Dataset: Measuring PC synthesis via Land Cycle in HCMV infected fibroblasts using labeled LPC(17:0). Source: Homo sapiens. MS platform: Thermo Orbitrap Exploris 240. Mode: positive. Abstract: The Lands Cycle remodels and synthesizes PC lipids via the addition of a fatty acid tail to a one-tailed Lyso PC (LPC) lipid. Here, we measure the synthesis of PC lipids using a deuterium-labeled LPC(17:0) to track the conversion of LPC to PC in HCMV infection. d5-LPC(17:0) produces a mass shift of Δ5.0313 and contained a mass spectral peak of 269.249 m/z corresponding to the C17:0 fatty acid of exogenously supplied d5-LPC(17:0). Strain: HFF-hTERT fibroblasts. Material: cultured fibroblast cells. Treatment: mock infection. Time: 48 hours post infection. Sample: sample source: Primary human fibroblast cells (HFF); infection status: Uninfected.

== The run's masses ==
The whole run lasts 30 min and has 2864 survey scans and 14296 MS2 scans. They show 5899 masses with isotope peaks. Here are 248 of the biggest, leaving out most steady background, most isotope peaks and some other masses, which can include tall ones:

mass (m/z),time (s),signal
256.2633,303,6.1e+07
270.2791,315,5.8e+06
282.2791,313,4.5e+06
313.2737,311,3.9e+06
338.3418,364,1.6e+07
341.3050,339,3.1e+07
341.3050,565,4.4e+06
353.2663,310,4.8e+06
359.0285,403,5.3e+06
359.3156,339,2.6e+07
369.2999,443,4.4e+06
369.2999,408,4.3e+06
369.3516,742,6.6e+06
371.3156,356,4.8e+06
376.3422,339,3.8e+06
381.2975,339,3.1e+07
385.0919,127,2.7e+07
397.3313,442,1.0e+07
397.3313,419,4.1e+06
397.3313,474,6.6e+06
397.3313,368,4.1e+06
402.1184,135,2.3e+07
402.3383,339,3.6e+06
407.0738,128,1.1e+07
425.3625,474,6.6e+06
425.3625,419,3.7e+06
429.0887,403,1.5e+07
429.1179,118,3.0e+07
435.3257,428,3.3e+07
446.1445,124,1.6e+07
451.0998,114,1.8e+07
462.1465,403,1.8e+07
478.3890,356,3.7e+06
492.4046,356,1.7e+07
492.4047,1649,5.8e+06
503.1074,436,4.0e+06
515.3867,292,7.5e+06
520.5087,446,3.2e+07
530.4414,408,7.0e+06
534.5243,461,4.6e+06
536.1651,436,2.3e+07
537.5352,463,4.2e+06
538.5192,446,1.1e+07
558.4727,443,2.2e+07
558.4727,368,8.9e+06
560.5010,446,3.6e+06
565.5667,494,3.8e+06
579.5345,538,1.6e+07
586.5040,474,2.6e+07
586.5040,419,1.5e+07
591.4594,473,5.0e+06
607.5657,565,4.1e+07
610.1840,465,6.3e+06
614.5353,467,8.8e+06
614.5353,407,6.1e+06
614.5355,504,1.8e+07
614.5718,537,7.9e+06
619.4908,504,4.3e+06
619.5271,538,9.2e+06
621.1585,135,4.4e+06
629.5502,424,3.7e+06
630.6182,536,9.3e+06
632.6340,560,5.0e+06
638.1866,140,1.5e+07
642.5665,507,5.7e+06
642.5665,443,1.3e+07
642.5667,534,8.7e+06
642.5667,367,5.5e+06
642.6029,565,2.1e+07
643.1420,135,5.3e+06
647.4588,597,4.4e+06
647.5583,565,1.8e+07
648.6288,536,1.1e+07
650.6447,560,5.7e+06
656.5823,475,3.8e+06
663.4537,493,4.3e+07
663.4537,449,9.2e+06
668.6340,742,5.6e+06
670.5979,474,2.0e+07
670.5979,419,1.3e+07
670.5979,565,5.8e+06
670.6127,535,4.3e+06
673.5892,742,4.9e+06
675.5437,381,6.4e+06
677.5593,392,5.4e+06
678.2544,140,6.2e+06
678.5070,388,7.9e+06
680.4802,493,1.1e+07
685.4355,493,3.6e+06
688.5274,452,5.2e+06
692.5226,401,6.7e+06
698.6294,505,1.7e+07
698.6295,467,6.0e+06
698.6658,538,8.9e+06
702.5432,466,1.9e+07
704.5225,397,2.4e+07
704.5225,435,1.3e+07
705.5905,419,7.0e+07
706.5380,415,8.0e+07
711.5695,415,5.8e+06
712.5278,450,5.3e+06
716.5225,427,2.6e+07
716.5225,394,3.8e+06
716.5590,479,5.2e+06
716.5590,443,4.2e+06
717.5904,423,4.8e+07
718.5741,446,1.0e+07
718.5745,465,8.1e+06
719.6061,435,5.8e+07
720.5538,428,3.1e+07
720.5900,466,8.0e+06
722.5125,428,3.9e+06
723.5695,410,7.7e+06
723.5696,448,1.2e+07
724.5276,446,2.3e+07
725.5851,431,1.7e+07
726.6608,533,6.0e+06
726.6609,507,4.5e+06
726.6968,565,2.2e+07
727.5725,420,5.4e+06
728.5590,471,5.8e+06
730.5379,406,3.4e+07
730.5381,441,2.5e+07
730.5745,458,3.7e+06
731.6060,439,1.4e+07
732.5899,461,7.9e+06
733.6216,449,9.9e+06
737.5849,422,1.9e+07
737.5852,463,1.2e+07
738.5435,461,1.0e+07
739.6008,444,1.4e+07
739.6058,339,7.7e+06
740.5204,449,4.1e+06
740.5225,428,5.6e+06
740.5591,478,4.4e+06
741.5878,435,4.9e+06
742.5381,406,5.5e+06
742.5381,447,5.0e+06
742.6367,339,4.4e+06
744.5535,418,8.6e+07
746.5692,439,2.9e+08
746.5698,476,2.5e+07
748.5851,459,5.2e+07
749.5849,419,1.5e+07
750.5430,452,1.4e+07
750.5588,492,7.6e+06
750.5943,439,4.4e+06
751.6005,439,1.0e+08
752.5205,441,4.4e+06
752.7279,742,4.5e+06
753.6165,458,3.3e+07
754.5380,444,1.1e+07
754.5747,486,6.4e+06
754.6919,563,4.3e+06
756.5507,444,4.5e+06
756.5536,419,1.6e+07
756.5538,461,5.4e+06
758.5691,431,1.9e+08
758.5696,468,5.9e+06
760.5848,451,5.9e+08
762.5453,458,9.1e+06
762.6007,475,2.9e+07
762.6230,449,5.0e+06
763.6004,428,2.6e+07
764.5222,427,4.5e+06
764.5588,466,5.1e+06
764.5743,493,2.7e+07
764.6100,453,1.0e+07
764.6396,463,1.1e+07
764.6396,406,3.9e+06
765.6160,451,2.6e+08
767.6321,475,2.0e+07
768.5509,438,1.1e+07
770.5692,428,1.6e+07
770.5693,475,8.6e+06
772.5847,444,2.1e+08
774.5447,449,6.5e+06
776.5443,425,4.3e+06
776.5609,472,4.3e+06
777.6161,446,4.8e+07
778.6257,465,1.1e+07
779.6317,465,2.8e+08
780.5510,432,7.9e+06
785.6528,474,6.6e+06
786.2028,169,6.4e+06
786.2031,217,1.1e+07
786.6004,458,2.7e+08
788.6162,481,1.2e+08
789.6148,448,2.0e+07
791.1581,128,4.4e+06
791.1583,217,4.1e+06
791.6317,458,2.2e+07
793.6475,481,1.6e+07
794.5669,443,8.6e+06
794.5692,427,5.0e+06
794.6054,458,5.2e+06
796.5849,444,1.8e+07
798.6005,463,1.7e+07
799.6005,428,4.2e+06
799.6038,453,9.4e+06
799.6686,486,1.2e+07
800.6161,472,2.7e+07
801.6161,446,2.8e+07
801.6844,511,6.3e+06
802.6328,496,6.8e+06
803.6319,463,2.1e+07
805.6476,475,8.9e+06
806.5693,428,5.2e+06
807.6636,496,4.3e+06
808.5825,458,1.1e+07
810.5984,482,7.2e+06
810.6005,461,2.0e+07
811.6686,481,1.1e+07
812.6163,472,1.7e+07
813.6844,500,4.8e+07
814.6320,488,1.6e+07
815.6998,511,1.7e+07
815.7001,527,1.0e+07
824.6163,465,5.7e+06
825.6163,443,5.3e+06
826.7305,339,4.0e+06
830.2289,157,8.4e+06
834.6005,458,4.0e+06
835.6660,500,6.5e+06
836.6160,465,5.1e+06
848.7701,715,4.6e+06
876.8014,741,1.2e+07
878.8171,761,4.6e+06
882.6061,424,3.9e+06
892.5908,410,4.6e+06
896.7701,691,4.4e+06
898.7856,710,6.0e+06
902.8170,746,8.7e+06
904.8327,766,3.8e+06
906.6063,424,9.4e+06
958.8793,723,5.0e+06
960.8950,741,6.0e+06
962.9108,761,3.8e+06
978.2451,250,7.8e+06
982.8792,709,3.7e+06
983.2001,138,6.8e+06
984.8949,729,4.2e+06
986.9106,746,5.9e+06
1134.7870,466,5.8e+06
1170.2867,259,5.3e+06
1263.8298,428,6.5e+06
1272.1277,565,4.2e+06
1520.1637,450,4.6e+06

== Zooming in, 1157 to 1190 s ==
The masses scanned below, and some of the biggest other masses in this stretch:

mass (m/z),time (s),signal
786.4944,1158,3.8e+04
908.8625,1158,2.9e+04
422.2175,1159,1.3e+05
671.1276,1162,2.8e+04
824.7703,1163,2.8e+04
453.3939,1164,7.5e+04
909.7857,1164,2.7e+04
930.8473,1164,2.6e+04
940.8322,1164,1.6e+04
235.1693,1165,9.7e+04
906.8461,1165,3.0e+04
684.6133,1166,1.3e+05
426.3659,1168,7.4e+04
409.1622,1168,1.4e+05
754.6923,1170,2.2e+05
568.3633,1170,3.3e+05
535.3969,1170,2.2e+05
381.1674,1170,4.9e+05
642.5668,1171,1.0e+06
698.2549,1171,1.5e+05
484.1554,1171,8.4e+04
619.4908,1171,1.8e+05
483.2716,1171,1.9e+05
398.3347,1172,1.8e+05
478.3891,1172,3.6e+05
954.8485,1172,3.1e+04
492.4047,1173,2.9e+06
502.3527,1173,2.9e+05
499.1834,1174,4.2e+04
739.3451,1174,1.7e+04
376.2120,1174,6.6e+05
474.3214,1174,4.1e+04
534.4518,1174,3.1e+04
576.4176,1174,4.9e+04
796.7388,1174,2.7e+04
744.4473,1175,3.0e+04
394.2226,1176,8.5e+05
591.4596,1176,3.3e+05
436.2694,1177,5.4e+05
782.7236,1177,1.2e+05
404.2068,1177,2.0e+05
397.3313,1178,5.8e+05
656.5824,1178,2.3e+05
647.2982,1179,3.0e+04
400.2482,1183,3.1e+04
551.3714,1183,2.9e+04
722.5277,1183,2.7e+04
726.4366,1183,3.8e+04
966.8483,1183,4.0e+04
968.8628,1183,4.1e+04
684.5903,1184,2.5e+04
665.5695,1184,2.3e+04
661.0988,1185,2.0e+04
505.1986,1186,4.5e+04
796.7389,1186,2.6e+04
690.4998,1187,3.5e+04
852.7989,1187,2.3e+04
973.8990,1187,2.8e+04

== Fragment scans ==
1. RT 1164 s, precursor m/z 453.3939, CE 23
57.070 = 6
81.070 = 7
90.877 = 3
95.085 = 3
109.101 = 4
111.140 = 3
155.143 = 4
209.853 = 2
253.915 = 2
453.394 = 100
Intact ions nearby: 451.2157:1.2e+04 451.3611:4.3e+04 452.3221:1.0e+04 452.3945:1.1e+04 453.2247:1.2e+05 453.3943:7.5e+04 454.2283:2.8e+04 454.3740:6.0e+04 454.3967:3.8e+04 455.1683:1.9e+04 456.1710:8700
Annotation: Best ion formula, uncertain: C28H53O4+. The spectrum may be mixed.
Fragment ions:
- 453.394 C28H53O4+ (precursor)
- 155.143 C10H19O+
- 109.101 C8H13+
- 95.085 C7H11+
- 81.070 C6H9+
- 57.070 C4H9+

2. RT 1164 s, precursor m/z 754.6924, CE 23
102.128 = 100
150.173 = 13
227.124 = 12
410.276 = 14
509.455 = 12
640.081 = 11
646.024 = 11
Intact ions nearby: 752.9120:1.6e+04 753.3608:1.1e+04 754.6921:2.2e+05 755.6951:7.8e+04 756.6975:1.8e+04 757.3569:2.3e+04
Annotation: Best ion formula, uncertain: C46H92NO6+.
Fragment ions:
- 509.455 C32H61O4+

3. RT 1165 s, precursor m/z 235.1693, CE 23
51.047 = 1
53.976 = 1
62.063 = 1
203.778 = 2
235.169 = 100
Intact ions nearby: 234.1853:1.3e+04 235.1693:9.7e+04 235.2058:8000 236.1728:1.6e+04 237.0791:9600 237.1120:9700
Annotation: Best ion formula, uncertain: C15H23O2+.

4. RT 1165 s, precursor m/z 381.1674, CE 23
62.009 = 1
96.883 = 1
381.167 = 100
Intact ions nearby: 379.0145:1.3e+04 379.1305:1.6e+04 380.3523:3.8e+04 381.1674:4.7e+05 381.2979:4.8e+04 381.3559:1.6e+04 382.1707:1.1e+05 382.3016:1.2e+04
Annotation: Best ion formula, uncertain: C21H26NaO5+. Another ion of the same compound would help confirm this.

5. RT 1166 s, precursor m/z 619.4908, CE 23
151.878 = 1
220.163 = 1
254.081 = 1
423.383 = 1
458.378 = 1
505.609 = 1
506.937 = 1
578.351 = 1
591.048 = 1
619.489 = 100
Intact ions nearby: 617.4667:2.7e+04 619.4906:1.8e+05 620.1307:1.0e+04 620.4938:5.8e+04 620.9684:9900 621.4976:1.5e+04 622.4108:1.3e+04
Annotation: Ion formula C36H68NaO6+; adduct and structure open. Another ion of the same compound would help confirm this.

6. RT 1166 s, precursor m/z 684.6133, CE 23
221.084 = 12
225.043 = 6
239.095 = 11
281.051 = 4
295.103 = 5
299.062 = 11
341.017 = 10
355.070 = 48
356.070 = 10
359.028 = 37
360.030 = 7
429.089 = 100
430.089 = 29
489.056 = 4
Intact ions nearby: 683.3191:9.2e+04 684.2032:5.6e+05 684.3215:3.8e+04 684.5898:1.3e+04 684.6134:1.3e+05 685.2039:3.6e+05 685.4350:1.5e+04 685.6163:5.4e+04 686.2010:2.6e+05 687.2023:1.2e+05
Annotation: Reads as siloxane background ion. The spectrum may be mixed.

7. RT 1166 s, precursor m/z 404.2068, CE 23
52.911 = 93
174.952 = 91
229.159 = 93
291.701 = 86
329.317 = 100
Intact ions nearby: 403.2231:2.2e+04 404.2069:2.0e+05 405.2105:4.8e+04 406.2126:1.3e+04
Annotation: Best ion formula, uncertain: C22H30NO6+. Some main peaks are unassigned, so the spectrum may be mixed.

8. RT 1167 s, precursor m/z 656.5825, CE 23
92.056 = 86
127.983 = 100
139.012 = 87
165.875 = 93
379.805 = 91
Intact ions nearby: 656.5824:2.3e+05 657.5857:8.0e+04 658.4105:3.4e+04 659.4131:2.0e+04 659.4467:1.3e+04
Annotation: Ion formula C39H78NO6+; adduct and structure open. This scan alone may not settle the call. Some main peaks are unassigned, so the spectrum may be mixed.

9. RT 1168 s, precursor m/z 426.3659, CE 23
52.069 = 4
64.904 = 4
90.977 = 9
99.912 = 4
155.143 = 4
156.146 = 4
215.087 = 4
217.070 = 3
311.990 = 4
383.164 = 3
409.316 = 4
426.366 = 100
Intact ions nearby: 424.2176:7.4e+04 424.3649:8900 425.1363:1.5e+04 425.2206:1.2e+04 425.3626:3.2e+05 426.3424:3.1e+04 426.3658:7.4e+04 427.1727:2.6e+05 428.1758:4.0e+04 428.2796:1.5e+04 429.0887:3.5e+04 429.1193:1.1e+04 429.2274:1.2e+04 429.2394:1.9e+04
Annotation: Ion formula C26H49O4+; adduct and structure open. The selected precursor is its M+1 isotope peak.

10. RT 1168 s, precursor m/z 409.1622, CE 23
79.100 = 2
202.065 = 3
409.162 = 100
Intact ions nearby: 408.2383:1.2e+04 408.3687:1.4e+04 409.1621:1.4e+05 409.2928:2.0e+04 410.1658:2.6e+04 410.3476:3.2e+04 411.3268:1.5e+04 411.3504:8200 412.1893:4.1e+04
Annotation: Ion formula C22H26NaO6+; adduct and structure open. Another ion of the same compound would help confirm this.

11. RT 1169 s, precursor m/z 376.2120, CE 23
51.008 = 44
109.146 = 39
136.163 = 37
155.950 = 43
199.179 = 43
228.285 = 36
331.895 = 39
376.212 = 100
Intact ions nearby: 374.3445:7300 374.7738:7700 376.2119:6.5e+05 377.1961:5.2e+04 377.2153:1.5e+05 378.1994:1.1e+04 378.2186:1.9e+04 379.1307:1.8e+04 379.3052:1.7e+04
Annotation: Best ion formula, uncertain: C21H30NO5+. This scan alone may not settle the call. Some main peaks are unassigned, so the spectrum may be mixed.

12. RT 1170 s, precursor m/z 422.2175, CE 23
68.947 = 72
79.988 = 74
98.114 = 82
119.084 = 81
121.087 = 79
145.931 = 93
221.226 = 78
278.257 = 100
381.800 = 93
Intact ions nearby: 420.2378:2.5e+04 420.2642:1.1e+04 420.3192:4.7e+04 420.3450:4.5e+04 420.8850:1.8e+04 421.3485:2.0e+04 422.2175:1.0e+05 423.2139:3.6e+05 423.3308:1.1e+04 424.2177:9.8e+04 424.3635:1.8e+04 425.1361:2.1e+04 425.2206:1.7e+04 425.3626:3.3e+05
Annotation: Best ion formula, uncertain: C22H32NO7+. This scan alone may not settle the call. Some main peaks are unassigned, so the spectrum may be mixed.

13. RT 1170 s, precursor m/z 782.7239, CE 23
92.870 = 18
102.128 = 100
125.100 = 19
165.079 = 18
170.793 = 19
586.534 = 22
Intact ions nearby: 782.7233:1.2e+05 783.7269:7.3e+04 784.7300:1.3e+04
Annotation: Best ion formula, uncertain: C48H96NO6+.
Fragment ions:
- 165.079 C9H11NO2+•

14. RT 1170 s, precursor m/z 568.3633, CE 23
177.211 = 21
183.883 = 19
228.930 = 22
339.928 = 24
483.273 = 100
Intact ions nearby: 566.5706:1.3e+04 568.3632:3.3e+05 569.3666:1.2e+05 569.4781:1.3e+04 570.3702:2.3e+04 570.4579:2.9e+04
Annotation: Tentative formulas, best first: C34H50NO6+ 0.20. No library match.

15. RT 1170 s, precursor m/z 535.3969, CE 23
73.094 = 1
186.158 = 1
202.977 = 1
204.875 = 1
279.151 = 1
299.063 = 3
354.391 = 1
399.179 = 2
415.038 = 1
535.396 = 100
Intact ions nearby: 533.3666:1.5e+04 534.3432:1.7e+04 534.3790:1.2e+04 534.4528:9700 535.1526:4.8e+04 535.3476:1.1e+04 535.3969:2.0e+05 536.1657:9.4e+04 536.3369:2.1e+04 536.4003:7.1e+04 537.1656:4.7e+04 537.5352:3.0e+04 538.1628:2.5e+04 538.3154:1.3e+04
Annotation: Best ion formula, uncertain: C30H56NaO6+. Another ion of the same compound would help confirm this.

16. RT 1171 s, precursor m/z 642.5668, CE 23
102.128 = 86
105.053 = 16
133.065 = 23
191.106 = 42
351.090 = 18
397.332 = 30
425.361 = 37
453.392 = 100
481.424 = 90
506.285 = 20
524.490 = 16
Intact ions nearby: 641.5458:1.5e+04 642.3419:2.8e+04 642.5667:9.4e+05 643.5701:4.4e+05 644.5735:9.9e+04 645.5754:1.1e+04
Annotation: Ion formula C38H76NO6+; adduct and structure open.
Fragment ions:
- 481.424 C30H57O4+
- 397.332 C24H45O4+
- 191.106 C12H15O2+
- 133.065 C9H9O+

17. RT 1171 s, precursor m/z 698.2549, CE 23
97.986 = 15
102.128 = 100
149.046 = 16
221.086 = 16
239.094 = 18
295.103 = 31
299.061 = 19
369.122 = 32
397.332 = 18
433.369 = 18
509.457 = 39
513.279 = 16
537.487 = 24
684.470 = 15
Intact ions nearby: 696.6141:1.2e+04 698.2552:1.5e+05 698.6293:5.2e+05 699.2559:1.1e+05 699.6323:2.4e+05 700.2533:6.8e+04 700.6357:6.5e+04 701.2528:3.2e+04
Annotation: Formula: undetermined. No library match. The spectrum may be mixed.

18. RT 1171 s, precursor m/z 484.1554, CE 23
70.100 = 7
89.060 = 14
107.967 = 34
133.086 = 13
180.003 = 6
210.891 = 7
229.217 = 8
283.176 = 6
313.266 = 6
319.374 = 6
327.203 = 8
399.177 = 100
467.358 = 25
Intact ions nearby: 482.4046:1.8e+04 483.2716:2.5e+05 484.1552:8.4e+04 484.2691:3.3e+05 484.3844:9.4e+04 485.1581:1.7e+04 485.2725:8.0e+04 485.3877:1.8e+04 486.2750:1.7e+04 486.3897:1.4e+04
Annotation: Formula: undetermined. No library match. The spectrum may be mixed.

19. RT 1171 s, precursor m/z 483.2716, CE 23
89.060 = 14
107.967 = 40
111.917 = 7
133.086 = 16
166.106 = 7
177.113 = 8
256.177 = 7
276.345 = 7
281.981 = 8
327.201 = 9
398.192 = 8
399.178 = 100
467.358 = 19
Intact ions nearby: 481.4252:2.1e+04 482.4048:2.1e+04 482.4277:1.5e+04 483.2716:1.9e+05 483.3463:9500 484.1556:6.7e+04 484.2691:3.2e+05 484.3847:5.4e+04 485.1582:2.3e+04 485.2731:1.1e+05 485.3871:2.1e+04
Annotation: Formula: undetermined. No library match.

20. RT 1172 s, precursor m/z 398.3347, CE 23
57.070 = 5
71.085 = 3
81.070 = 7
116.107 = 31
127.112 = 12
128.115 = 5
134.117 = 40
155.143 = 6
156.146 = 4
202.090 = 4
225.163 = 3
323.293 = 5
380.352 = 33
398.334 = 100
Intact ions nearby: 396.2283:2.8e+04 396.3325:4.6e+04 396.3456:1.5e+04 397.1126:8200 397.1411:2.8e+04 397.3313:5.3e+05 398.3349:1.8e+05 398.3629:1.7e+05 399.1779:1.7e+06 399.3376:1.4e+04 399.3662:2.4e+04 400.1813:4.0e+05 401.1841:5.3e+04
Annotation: Ion formula C24H45O4+; adduct and structure open. The selected precursor is its M+1 isotope peak.

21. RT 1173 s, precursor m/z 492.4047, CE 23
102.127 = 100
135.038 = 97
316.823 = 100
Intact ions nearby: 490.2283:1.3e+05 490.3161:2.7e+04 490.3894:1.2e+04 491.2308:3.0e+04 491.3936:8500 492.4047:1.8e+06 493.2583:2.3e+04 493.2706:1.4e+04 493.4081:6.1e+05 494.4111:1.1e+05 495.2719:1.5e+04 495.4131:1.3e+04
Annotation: Best ion formula, uncertain: C30H54NO4+. This scan alone may not settle the call.

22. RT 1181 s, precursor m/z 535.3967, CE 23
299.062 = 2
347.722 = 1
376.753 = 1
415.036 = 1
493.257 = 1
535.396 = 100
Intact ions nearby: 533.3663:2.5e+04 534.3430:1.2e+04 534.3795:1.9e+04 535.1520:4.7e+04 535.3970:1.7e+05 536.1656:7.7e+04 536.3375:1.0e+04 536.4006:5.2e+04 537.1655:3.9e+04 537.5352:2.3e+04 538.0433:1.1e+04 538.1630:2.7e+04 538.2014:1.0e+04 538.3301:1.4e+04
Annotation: Reads as siloxane background ion. This scan alone may not settle the call.

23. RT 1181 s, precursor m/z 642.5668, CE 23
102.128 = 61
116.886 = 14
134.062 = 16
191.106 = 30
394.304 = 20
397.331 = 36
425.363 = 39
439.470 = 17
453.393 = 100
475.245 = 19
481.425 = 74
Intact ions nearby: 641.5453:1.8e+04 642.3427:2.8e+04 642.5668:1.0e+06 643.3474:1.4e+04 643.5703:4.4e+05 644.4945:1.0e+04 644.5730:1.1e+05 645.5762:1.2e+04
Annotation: Ion formula C38H76NO6+; adduct and structure open.
Fragment ions:
- 481.425 C30H57O4+
- 453.393 C28H53O4+
- 425.363 C26H49O4+
- 397.331 C24H45O4+
- 191.106 C12H15O2+

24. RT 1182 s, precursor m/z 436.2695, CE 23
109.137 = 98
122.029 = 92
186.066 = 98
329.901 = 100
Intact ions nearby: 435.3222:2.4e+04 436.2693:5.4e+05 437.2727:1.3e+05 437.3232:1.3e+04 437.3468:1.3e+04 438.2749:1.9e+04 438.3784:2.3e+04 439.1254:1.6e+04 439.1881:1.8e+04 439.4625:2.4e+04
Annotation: Best ion formula, uncertain: C24H38NO6+. This scan alone may not settle the call. Some main peaks are unassigned, so the spectrum may be mixed.

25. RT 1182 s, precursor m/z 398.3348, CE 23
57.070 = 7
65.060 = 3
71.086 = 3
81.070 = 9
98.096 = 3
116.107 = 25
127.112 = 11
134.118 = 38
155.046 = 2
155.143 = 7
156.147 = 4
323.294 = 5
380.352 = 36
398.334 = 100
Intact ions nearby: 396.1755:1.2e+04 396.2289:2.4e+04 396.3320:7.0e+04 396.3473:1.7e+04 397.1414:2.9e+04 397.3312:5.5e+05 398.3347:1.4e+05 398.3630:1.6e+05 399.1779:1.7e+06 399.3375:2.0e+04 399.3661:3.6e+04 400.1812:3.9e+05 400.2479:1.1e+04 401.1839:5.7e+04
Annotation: Ion formula C24H45O4+; adduct and structure open. The selected precursor is its M+1 isotope peak. The spectrum may be mixed.

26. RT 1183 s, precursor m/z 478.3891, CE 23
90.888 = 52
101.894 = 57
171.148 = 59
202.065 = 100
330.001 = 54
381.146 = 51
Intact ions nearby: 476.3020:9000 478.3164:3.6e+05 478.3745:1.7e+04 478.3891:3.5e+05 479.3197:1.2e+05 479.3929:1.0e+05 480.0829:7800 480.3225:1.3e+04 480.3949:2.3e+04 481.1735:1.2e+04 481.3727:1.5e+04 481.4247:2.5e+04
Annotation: Best ion formula, uncertain: C29H52NO4+. Some main peaks are unassigned, so the spectrum may be mixed. The spectrum may be mixed.

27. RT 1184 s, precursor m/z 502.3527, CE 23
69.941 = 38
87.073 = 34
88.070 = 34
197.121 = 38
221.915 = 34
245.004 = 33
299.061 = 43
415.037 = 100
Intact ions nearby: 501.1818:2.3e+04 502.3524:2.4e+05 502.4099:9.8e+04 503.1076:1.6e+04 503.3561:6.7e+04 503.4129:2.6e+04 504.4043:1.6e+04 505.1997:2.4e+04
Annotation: Reads as siloxane background ion. This scan alone may not settle the call.

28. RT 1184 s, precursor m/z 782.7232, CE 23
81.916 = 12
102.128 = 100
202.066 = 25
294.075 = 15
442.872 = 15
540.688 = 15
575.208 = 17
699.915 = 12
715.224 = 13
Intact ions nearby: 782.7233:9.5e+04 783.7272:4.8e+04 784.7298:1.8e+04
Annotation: Best ion formula, uncertain: C48H96NO6+.

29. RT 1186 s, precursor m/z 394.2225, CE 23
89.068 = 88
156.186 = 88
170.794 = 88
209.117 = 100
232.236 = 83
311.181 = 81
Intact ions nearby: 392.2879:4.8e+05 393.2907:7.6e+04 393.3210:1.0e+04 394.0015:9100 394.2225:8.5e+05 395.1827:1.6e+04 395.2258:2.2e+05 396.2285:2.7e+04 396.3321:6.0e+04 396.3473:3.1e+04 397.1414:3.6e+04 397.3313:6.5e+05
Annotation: Best ion formula, uncertain: C21H32NO6+. Another ion of the same compound would help confirm this.

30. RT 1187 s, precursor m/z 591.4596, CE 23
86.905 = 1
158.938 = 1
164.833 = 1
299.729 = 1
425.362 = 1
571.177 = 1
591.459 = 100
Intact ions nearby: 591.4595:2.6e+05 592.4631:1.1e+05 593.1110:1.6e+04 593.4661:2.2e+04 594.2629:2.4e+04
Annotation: Best ion formula, uncertain: C34H64NaO6+. This scan alone may not settle the call.

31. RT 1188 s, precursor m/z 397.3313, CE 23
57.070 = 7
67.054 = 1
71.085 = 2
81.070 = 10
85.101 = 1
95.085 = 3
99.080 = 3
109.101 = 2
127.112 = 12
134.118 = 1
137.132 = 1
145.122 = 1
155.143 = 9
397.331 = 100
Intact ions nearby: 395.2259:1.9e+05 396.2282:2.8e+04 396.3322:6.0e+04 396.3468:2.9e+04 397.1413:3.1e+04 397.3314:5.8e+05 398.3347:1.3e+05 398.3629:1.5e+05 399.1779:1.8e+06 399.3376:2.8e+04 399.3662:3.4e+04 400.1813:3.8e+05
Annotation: Ion formula C24H45O4+; adduct and structure open. Possibly formed in the source.
Fragment ions:
- 397.331 C24H45O4+ (precursor)
- 155.143 C10H19O+
- 145.122 C8H17O2+
- 137.132 C10H17+
- 127.112 C8H15O+
- 109.101 C8H13+
- 99.080 C6H11O+
- 95.085 C7H11+
- 85.101 C6H13+
- 81.070 C6H9+
- 71.085 C5H11+
- 67.054 C5H7+
- 57.070 C4H9+

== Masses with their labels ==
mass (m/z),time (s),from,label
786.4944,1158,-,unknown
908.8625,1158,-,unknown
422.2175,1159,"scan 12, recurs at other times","tentatively C22H32NO7+ (the spectrum may be mixed) (perhaps background, or a peak's tail)"
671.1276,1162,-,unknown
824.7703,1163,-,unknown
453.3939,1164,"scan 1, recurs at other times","tentatively C28H53O4+ (the spectrum may be mixed) (perhaps background, or a peak's tail)"
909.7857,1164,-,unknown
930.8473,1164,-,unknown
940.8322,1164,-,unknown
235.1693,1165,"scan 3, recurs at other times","tentatively C15H23O2+ (perhaps background, or a peak's tail)"
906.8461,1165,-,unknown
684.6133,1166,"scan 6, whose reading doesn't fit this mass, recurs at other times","unknown (perhaps background, or a peak's tail)"
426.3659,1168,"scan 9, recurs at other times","perhaps an isotope peak of C26H49O4+ (perhaps background, or a peak's tail)"
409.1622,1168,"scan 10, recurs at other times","probably C22H26NaO6+ (perhaps background, or a peak's tail)"
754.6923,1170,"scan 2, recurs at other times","tentatively C46H92NO6+ (perhaps background, or a peak's tail)"
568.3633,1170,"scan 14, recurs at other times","unknown (perhaps background, or a peak's tail)"
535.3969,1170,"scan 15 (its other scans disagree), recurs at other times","tentatively C30H56NaO6+ (perhaps background, or a peak's tail)"
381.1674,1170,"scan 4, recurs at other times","tentatively C21H26NaO5+ (perhaps background, or a peak's tail)"
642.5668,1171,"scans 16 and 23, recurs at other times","C38H76NO6+ (perhaps background, or a peak's tail)"
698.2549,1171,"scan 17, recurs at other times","unknown (perhaps background, or a peak's tail)"
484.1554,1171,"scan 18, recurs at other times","unknown (perhaps background, or a peak's tail)"
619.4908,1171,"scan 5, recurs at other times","probably C36H68NaO6+ (perhaps background, or a peak's tail)"
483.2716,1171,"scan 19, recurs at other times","unknown (perhaps background, or a peak's tail)"
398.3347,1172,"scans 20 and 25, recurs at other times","perhaps an isotope peak of C24H45O4+ (perhaps background, or a peak's tail)"
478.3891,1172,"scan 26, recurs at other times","tentatively C29H52NO4+ (the spectrum may be mixed) (perhaps background, or a peak's tail)"
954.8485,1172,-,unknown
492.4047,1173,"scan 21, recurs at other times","tentatively C30H54NO4+ (perhaps background, or a peak's tail)"
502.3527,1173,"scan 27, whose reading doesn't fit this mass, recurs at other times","unknown (perhaps background, or a peak's tail)"
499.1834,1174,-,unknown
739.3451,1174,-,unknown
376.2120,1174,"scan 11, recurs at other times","tentatively C21H30NO5+ (the spectrum may be mixed) (perhaps background, or a peak's tail)"
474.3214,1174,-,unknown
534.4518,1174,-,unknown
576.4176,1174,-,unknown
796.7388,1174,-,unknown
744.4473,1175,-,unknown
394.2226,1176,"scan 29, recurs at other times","tentatively C21H32NO6+ (perhaps background, or a peak's tail)"
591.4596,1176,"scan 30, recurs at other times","tentatively C34H64NaO6+ (perhaps background, or a peak's tail)"
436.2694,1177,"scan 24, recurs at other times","tentatively C24H38NO6+ (the spectrum may be mixed) (perhaps background, or a peak's tail)"
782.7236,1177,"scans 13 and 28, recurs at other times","tentatively C48H96NO6+ (perhaps background, or a peak's tail)"
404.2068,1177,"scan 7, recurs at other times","tentatively C22H30NO6+ (the spectrum may be mixed) (perhaps background, or a peak's tail)"
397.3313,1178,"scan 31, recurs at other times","C24H45O4+ (perhaps background, or a peak's tail)"
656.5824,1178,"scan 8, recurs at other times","probably C39H78NO6+ (the spectrum may be mixed) (perhaps background, or a peak's tail)"
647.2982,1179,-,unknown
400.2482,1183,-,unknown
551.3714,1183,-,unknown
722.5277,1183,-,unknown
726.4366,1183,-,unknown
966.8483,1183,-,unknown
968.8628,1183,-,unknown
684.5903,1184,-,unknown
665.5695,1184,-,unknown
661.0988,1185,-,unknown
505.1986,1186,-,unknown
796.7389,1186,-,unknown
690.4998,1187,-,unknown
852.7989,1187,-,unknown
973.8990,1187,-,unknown